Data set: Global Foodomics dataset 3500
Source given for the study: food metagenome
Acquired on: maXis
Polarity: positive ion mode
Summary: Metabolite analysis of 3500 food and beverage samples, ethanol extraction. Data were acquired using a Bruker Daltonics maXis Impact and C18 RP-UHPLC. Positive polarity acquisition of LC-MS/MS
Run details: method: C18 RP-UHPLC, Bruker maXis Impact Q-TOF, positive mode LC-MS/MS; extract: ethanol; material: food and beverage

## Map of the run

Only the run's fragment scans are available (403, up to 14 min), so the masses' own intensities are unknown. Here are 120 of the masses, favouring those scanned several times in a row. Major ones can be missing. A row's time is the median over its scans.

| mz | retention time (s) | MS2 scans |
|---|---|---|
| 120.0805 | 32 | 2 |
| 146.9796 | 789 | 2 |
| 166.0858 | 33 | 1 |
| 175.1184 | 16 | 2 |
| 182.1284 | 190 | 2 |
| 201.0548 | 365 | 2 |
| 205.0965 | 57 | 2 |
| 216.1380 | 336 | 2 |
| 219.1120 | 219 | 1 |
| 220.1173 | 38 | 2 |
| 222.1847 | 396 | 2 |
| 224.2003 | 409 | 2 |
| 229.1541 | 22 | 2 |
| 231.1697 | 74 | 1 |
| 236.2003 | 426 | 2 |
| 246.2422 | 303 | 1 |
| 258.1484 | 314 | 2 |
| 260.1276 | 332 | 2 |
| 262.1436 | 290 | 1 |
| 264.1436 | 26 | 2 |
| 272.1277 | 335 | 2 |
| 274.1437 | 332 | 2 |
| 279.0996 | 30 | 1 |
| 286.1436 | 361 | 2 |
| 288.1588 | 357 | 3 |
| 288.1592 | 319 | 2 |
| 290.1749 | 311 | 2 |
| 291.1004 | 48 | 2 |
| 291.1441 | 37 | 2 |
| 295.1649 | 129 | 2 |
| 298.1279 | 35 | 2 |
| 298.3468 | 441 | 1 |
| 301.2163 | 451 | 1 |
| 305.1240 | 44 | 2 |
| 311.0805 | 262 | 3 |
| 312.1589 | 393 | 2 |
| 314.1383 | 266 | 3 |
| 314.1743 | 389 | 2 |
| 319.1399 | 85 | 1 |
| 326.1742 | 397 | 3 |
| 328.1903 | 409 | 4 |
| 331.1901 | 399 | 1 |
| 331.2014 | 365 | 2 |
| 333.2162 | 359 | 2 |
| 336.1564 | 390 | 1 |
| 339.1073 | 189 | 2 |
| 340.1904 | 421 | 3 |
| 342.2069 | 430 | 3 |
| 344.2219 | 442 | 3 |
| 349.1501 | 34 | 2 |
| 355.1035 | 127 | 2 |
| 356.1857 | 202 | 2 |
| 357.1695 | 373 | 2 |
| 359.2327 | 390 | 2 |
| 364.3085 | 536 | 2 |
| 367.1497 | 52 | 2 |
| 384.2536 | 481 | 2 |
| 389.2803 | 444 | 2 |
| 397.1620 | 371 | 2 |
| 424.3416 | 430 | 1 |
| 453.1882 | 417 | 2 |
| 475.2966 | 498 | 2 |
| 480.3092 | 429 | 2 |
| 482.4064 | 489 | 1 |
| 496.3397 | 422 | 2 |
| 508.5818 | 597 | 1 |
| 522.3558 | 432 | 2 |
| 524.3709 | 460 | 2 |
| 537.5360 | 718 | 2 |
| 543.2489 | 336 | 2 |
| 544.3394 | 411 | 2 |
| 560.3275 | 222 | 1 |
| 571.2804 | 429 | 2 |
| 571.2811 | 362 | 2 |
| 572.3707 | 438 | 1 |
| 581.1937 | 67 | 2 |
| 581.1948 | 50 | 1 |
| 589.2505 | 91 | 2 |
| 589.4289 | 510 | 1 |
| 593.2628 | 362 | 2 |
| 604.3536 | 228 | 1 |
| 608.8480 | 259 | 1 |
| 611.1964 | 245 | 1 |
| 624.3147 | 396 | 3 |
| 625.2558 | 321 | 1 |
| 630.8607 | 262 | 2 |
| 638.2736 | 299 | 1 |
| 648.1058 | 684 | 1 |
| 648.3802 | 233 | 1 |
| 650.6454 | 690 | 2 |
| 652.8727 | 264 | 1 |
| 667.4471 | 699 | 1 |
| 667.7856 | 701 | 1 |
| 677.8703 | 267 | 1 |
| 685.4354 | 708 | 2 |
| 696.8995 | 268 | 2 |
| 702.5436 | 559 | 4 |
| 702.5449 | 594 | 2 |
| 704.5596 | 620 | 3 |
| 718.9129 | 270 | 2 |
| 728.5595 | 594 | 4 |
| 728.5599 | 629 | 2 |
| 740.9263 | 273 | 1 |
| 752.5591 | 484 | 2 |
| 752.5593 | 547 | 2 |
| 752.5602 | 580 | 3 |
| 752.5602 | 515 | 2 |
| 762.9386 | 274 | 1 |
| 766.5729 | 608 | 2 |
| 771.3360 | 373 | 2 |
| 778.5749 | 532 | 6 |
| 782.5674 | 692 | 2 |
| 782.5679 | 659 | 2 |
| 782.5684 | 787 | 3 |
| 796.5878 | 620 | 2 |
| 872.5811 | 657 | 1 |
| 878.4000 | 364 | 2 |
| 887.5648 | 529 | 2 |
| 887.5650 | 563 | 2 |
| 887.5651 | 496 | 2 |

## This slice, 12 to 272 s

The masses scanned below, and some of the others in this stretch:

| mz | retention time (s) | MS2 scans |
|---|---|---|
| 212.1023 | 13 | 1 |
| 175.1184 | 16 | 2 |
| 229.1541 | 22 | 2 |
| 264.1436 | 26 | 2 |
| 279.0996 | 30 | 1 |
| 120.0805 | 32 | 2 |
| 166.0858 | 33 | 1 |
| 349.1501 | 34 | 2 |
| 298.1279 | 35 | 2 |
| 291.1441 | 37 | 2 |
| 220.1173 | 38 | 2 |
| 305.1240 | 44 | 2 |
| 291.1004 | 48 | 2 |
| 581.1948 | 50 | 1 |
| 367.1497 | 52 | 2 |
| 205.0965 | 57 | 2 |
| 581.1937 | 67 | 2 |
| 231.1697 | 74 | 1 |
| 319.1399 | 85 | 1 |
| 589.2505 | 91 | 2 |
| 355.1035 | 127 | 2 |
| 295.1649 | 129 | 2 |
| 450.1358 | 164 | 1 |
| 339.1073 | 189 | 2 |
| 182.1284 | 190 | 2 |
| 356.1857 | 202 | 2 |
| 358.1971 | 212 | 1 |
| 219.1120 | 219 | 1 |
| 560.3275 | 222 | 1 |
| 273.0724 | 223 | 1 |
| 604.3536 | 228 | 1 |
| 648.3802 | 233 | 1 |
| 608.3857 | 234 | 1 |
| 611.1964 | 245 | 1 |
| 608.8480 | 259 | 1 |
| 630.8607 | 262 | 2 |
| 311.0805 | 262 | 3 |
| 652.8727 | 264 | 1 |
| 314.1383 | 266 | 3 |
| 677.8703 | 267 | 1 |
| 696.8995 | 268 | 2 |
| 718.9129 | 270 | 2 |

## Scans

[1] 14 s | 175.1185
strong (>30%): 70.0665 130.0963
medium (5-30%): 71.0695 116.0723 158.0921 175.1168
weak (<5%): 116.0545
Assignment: Composition C6H15N4O2+; not identified further. A better scan would help confirm this.

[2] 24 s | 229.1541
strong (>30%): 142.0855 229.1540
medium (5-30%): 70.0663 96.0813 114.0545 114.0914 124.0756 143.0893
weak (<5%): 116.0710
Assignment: Tentatively Tmap, CC(C(=O)N1CCCC1C(=O)[O-])[N+](C)(C)C (C11H21N2O3, [M]+).
Peaks:
229.1540 C11H21N2O3+ precursor
142.0855 C7H12NO2+ loss of C4H9NO
124.0756 C7H10NO+
114.0914 C6H12NO+
114.0545 C5H8NO2+
96.0813 C6H10N+
Candidates, with the chance of each:
Tmap, CC(C(=O)N1CCCC1C(=O)[O-])[N+](C)(C)C as [M]+ (0.69)
C[N+](C)(C)CCC(=O)N1CCCC1C(=O)O as [M]+ (in silico) (0.03)
other (0.28)

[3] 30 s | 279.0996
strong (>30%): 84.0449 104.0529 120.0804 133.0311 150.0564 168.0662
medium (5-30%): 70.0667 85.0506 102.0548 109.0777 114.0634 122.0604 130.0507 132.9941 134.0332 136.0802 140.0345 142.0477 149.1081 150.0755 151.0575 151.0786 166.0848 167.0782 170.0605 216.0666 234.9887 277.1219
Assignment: Likely gamma-Glutamylmethionine, CSCCC(NC(=O)CCC(N)C(=O)O)C(=O)O (C10H18N2O5S, [M+H]+).
Peaks:
150.0755 C5H12NO4+
140.0345 C6H6NO3+
133.0311 C5H9O2S+
122.0604 C7H8NO+
120.0804 C8H10N+
104.0529 C4H10NS+
102.0548 C4H8NO2+
84.0449 C4H6NO+
Candidates for C10H18N2O5S [M+H]+, with the chance of each:
gamma-Glutamylmethionine, CSCCC(NC(=O)CCC(N)C(=O)O)C(=O)O (0.75)
other (0.25)

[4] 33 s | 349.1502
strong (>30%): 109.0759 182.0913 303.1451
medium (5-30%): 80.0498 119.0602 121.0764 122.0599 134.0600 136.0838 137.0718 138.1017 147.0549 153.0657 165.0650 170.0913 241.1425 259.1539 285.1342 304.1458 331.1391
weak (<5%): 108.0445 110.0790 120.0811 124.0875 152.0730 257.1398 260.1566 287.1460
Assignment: Ion C16H21N4O5+, likely [M+H]+ of C16H20N4O5; structure open.
Peaks:
331.1391 C16H19N4O4+ loss of H2O
303.1451 C15H19N4O3+ loss of CH2O2
285.1342 C15H17N4O2+ loss of CH2O2 + H2O
259.1539 C14H19N4O+ loss of C2H2O4
182.0913 C8H12N3O2+
170.0913 C7H12N3O2+
165.0650 C8H9N2O2+
153.0657 C7H9N2O2+
147.0549 C8H7N2O+
138.1017 C7H12N3+
134.0600 C8H8NO+
122.0599 C7H8NO+
121.0764 C7H9N2+
120.0811 C8H10N+
119.0602 C7H7N2+
109.0759 C6H9N2+
108.0445 C6H6NO+
80.0498 C5H6N+

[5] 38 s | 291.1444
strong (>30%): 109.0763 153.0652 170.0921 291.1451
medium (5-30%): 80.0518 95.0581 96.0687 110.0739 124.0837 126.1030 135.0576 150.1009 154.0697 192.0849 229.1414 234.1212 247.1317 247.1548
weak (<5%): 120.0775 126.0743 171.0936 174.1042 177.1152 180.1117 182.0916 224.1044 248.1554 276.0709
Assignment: Ion C14H19N4O3+, likely [M+H]+ of C14H18N4O3; structure open. Likely class: Carboxylic acids and derivatives.
Peaks:
291.1451 C14H19N4O3+ precursor
247.1548 C13H19N4O+ loss of CO2
247.1317 C13H17N3O2+•
182.0916 C8H12N3O2+
180.1117 C9H14N3O+
170.0921 C7H12N3O2+
153.0652 C7H9N2O2+
126.1030 C6H12N3+
109.0763 C6H9N2+
Candidates for C14H18N4O3 [M+H]+, with the chance of each:
Cn1cncc1CC(NC(=O)CCn1cccc1)C(=O)O (in silico) (0.19)
other (0.81)

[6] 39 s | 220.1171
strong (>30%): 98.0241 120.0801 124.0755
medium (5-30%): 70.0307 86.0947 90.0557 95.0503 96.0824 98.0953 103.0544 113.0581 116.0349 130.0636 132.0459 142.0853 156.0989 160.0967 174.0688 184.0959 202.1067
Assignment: Likely pantothenic acid, CC(C)(CO)C(O)C(=O)NCCC(=O)O (C9H17NO5, [M+H]+).
Peaks:
202.1067 C9H16NO4+ loss of H2O
184.0959 C9H14NO3+ loss of 2 H2O
160.0967 C7H14NO3+ loss of C2H4O2
142.0853 C7H12NO2+ loss of C2H6O3
124.0755 C7H10NO+
120.0801 C8H10N+
116.0349 C4H6NO3+
103.0544 C8H7+
98.0953 C6H12N+
98.0241 C4H4NO2+
90.0557 C3H8NO2+
Candidates for C9H17NO5 [M+H]+, with the chance of each:
pantothenic acid, CC(C)(CO)C(O)C(=O)NCCC(=O)O (0.88)
other (0.12)

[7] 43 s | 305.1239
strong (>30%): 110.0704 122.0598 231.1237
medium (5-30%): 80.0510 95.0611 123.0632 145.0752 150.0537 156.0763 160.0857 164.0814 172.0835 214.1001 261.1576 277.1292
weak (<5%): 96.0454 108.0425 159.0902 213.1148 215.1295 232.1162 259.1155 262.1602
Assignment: Ion C14H17N4O4+, likely [M+H]+ of C14H16N4O4; structure open.
Peaks:
277.1292 C13H17N4O3+ loss of CO
231.1237 C12H15N4O+ loss of C2H2O3
164.0814 C8H10N3O+
160.0857 C9H10N3+
156.0763 C6H10N3O2+
150.0537 C8H8NO2+
145.0752 C9H9N2+
122.0598 C7H8NO+
110.0704 C5H8N3+
95.0611 C5H7N2+
Candidates for C14H16N4O4 [M+H]+, with the chance of each:
O=Cc1cccn1CCC(=O)NC(Cc1cnc[nH]1)C(=O)O (in silico) (0.14)
CC(=O)c1cccn1CC(=O)NC(Cc1cnc[nH]1)C(=O)O (in silico) (0.03)
other (0.83)

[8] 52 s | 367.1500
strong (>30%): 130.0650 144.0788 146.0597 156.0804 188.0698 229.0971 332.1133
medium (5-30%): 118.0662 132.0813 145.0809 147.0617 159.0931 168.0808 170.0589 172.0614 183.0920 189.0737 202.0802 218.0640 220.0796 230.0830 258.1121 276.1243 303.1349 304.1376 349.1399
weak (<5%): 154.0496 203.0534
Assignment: Likely 1-beta-D-Glucopyranosyl-L-tryptophan, NC(Cc1cn(C2OC(CO)C(O)C(O)C2O)c2ccccc12)C(=O)O (C17H22N2O7, [M+H]+). Likely class: Nucleoside and nucleotide analogues.
Peaks:
349.1399 C17H21N2O6+ loss of H2O
332.1133 C17H18NO6+ loss of H2O + NH3
303.1349 C16H19N2O4+ loss of CH2O2 + H2O
258.1121 C15H16NO3+
229.0971 C13H13N2O2+
203.0534 C8H11O6+
188.0698 C11H10NO2+
183.0920 C12H11N2+
170.0589 C11H8NO+
168.0808 C12H10N+
156.0804 C11H10N+
154.0496 C7H8NO3+
146.0597 C9H8NO+
132.0813 C9H10N+
130.0650 C9H8N+ indolylmethyl (quinolinium)
Candidates for C17H22N2O7 [M+H]+, with the chance of each:
1-beta-D-Glucopyranosyl-L-tryptophan, NC(Cc1cn(C2OC(CO)C(O)C(O)C2O)c2ccccc12)C(=O)O (0.71)
Tryptophan 2-C-mannoside, NC(Cc1c(C2OC(CO)C(O)C(O)C2O)[nH]c2ccccc12)C(=O)O (0.09)
other (0.20)

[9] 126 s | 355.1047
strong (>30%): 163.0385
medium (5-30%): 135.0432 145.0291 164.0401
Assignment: Likely Chlorogenic Acid, O=C(C=Cc1ccc(O)c(O)c1)OC1CC(O)(C(=O)O)CC(O)C1O (C16H18O9, [M+H]+). Likely class: Cinnamic acids and derivatives.
Peaks:
163.0385 C9H7O3+ caffeoyl acylium
135.0432 C8H7O2+
Candidates for C16H18O9 [M+H]+, with the chance of each:
Chlorogenic Acid, O=C(C=Cc1ccc(O)c(O)c1)OC1CC(O)(C(=O)O)CC(O)C1O (0.74)
Cryptochlorogenic acid, O=C(C=Cc1ccc(O)c(O)c1)OC1C(O)CC(O)(C(=O)O)CC1O (0.04)
other (0.22)

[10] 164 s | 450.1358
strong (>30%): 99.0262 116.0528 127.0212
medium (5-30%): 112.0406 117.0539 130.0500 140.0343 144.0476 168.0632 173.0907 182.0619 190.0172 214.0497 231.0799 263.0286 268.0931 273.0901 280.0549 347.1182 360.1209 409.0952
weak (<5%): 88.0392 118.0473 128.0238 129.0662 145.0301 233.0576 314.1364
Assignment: [M+H]+ of C17H27N3O7S2; a weak lead is CC=CSCC(NC(=O)CCC(N)C(=O)O)C(=O)NC(CS(=O)C=CC)C(=O)O or something close to it. Likely class: Carboxylic acids and derivatives.
Peaks:
409.0952 C14H23N3O7S2+•
360.1209 C14H22N3O6S+ loss of C3H6OS
273.0901 C11H17N2O4S+
233.0576 C8H13N2O4S+
190.0172 C6H8NO4S+
182.0619 C9H12NOS+
173.0907 C7H13N2O3+
144.0476 C6H10NOS+
140.0343 C6H6NO3+
130.0500 C5H8NO3+
129.0662 C5H9N2O2+
127.0212 C6H7OS+
116.0528 C5H10NS+
99.0262 C5H7S+
88.0392 C3H6NO2+

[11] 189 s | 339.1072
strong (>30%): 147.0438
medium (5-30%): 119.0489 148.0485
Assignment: [M+H]+ of C16H18O8; a weak lead is 4-P-Coumaroylquinic acid, O=C(C=Cc1ccc(O)cc1)OC1C(O)CC(O)(C(=O)O)CC1O or something close to it.
Peaks:
147.0438 C9H7O2+
119.0489 C8H7O+

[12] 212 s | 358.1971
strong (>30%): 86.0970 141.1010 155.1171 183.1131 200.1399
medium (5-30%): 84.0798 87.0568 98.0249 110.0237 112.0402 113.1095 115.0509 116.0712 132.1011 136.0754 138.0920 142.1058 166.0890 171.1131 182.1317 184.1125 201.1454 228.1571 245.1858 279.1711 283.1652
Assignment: Tentative composition C16H28N3O6+.
Peaks:
283.1652 C14H23N2O4+ loss of C2H5NO2
279.1711 C15H23N2O3+ loss of CH5NO3
245.1858 C12H25N2O3+
184.1125 C13H14N+
183.1131 C9H15N2O2+
171.1131 C8H15N2O2+
155.1171 C8H15N2O+
141.1010 C7H13N2O+
138.0920 C8H12NO+
136.0754 C8H10NO+
132.1011 C6H14NO2+
116.0712 C5H10NO2+
115.0509 C4H7N2O2+
110.0237 C5H4NO2+
86.0970 C5H12N+
84.0798 C5H10N+

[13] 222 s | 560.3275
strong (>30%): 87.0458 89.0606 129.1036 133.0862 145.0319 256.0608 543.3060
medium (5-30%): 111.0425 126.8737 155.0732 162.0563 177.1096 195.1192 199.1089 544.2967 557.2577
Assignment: Composition C24H50NO13+; not identified further. A better scan would help confirm this.

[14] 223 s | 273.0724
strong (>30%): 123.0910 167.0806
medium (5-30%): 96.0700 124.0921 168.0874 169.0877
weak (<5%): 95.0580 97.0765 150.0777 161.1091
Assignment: Ranked ion formulas (unconfirmed): C10H13N2O7+, score 0.13; C11H17N2O2S2+, score 0.13. Low-mass fragments fit 123.0910 C7H11N2+.

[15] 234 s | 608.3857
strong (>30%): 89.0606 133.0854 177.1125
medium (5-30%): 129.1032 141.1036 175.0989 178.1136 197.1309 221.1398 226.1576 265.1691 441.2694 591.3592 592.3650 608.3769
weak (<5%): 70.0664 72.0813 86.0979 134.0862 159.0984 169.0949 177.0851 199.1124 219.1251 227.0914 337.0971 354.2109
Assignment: Likely HO-PEG13-OH, OCCOCCOCCOCCOCCOCCOCCOCCOCCOCCOCCOCCOCCO (C26H54O14, [M+NH4]+).
Peaks:
608.3769 C26H58NO14+ precursor
591.3592 C26H55O14+ loss of NH3
337.0971 C9H21O13+
226.1576 C16H20N+
221.1398 C13H19NO2+•
197.1309 C15H17+
177.1125 C8H17O4+
133.0854 C6H13O3+
Candidates for C26H54O14 [M+NH4]+, with the chance of each:
HO-PEG13-OH, OCCOCCOCCOCCOCCOCCOCCOCCOCCOCCOCCOCCOCCO (0.82)
other (0.18)

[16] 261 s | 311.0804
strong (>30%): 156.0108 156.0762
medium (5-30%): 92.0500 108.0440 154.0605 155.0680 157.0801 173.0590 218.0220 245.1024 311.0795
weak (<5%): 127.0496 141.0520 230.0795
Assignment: Likely Sulfadimethoxine, COc1cc(NS(=O)(=O)c2ccc(N)cc2)nc(OC)n1 (C12H14N4O4S, [M+H]+). Likely class: Benzene and substituted derivatives.
Peaks:
311.0795 C12H15N4O4S+ precursor
245.1024 C12H13N4O2+ loss of H2O2S
218.0220 C6H8N3O4S+ loss of C6H7N
156.0762 C6H10N3O2+
156.0108 C6H6NO2S+
154.0605 C6H8N3O2+
108.0440 C6H6NO+
92.0500 C6H6N+
Candidates for C12H14N4O4S [M+H]+, with the chance of each:
Sulfadimethoxine, COc1cc(NS(=O)(=O)c2ccc(N)cc2)nc(OC)n1 (0.79)
sulphamoprine, COc1cc(OC)nc(NS(=O)(=O)c2ccc(N)cc2)n1 (0.09)
Sulfadoxine, COc1ncnc(NS(=O)(=O)c2ccc(N)cc2)c1OC (0.05)
other (0.07)

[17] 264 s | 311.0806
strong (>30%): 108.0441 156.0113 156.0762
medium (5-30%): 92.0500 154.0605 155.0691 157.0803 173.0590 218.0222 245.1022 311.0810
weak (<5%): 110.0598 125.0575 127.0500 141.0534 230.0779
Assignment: Likely Sulfadimethoxine, COc1cc(NS(=O)(=O)c2ccc(N)cc2)nc(OC)n1 (C12H14N4O4S, [M+H]+). Likely class: Benzene and substituted derivatives.
Peaks:
311.0810 C12H15N4O4S+ precursor
245.1022 C12H13N4O2+ loss of H2O2S
218.0222 C6H8N3O4S+ loss of C6H7N
156.0762 C6H10N3O2+
156.0113 C6H6NO2S+
155.0691 C8H11O3+
154.0605 C6H8N3O2+
108.0441 C6H6NO+
92.0500 C6H6N+
Candidates for C12H14N4O4S [M+H]+, with the chance of each:
Sulfadimethoxine, COc1cc(NS(=O)(=O)c2ccc(N)cc2)nc(OC)n1 (0.79)
sulphamoprine, COc1cc(OC)nc(NS(=O)(=O)c2ccc(N)cc2)n1 (0.09)
Sulfadoxine, COc1ncnc(NS(=O)(=O)c2ccc(N)cc2)c1OC (0.05)
other (0.07)

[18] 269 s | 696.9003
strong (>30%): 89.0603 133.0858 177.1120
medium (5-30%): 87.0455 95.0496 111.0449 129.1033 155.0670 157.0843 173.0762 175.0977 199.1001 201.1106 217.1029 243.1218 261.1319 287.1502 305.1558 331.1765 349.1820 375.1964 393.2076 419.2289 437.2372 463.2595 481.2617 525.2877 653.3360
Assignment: Low-mass fragments fit 133.0858 C6H13O3+, 95.0496 C6H7O+, 89.0603 C4H9O2+. Possible markers: 133.0858 (polyethylene glycol unit), 89.0603 (polyethylene glycol unit).

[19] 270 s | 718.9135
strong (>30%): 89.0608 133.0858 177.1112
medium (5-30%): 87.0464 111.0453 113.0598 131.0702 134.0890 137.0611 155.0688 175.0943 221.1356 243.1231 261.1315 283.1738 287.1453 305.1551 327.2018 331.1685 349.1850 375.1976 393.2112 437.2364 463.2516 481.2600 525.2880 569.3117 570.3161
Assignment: Low-mass fragments fit 133.0858 C6H13O3+, 131.0702 C6H11O3+, 113.0598 C6H9O2+. Possible markers: 133.0858 (polyethylene glycol unit).

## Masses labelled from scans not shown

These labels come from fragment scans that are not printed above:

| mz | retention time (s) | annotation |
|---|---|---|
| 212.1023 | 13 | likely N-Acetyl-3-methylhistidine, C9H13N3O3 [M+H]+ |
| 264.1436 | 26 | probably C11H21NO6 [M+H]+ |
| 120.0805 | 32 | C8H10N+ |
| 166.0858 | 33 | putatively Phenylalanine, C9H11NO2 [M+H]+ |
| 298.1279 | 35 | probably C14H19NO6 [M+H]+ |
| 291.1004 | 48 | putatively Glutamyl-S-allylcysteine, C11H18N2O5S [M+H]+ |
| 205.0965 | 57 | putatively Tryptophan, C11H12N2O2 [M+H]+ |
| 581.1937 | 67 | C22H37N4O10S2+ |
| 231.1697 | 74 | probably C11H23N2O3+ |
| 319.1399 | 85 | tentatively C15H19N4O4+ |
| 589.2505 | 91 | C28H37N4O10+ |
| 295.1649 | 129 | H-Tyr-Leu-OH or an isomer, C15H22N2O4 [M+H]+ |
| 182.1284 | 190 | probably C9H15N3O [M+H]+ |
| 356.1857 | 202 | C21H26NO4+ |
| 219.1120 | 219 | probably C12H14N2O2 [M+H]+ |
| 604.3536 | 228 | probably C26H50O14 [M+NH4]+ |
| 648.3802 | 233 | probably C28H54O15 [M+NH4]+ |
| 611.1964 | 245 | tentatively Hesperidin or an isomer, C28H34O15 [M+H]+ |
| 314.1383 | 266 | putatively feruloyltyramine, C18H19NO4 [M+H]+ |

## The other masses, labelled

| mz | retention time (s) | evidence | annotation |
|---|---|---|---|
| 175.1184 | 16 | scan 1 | probably C6H15N4O2+ |
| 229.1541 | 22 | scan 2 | tentatively Tmap, C11H21N2O3 [M]+ |
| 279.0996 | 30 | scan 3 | likely gamma-Glutamylmethionine, C10H18N2O5S [M+H]+ |
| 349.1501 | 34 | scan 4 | probably C16H20N4O5 [M+H]+ |
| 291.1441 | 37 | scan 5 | probably C14H18N4O3 [M+H]+ |
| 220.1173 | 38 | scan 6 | likely pantothenic acid, C9H17NO5 [M+H]+ |
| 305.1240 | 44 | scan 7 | probably C14H16N4O4 [M+H]+ |
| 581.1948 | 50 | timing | probably [2M+H]+ of the molecule that gives 291.1004 (putatively Glutamyl-S-allylcysteine) |
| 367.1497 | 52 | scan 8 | likely 1-beta-D-Glucopyranosyl-L-tryptophan, C17H22N2O7 [M+H]+ |
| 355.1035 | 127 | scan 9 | likely Chlorogenic Acid, C16H18O9 [M+H]+ |
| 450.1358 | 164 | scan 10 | tentatively CC=CSCC(NC(=O)CCC(N)C(=O)O)C(=O)NC(CS(=O)C=CC)C(=O)O or an isomer, C17H27N3O7S2 [M+H]+ |
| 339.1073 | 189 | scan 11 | tentatively 4-P-Coumaroylquinic acid or an isomer, C16H18O8 [M+H]+ |
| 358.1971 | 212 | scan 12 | tentatively C16H28N3O6+ |
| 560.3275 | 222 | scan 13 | probably C24H50NO13+ |
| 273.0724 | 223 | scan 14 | not assigned |
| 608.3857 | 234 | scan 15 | likely HO-PEG13-OH, C26H54O14 [M+NH4]+, usually a lab contaminant |
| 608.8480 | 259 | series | likely an ethoxylated polymer, in a series with steps of C2H4O |
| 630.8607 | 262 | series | likely an ethoxylated polymer, in a series with steps of C2H4O |
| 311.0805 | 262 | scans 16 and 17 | likely Sulfadimethoxine, C12H14N4O4S [M+H]+, often an added standard |
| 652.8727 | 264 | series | likely an ethoxylated polymer, in a series with steps of C2H4O |
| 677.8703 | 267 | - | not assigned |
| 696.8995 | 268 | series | likely an ethoxylated polymer, in a series with steps of C2H4O |
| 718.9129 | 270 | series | likely an ethoxylated polymer, in a series with steps of C2H4O |

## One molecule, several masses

- At 48 s, 2 masses probably come from one molecule, putatively Glutamyl-S-allylcysteine (C11H18N2O5S): 291.1004 [M+H]+ and 581.1948 [2M+H]+.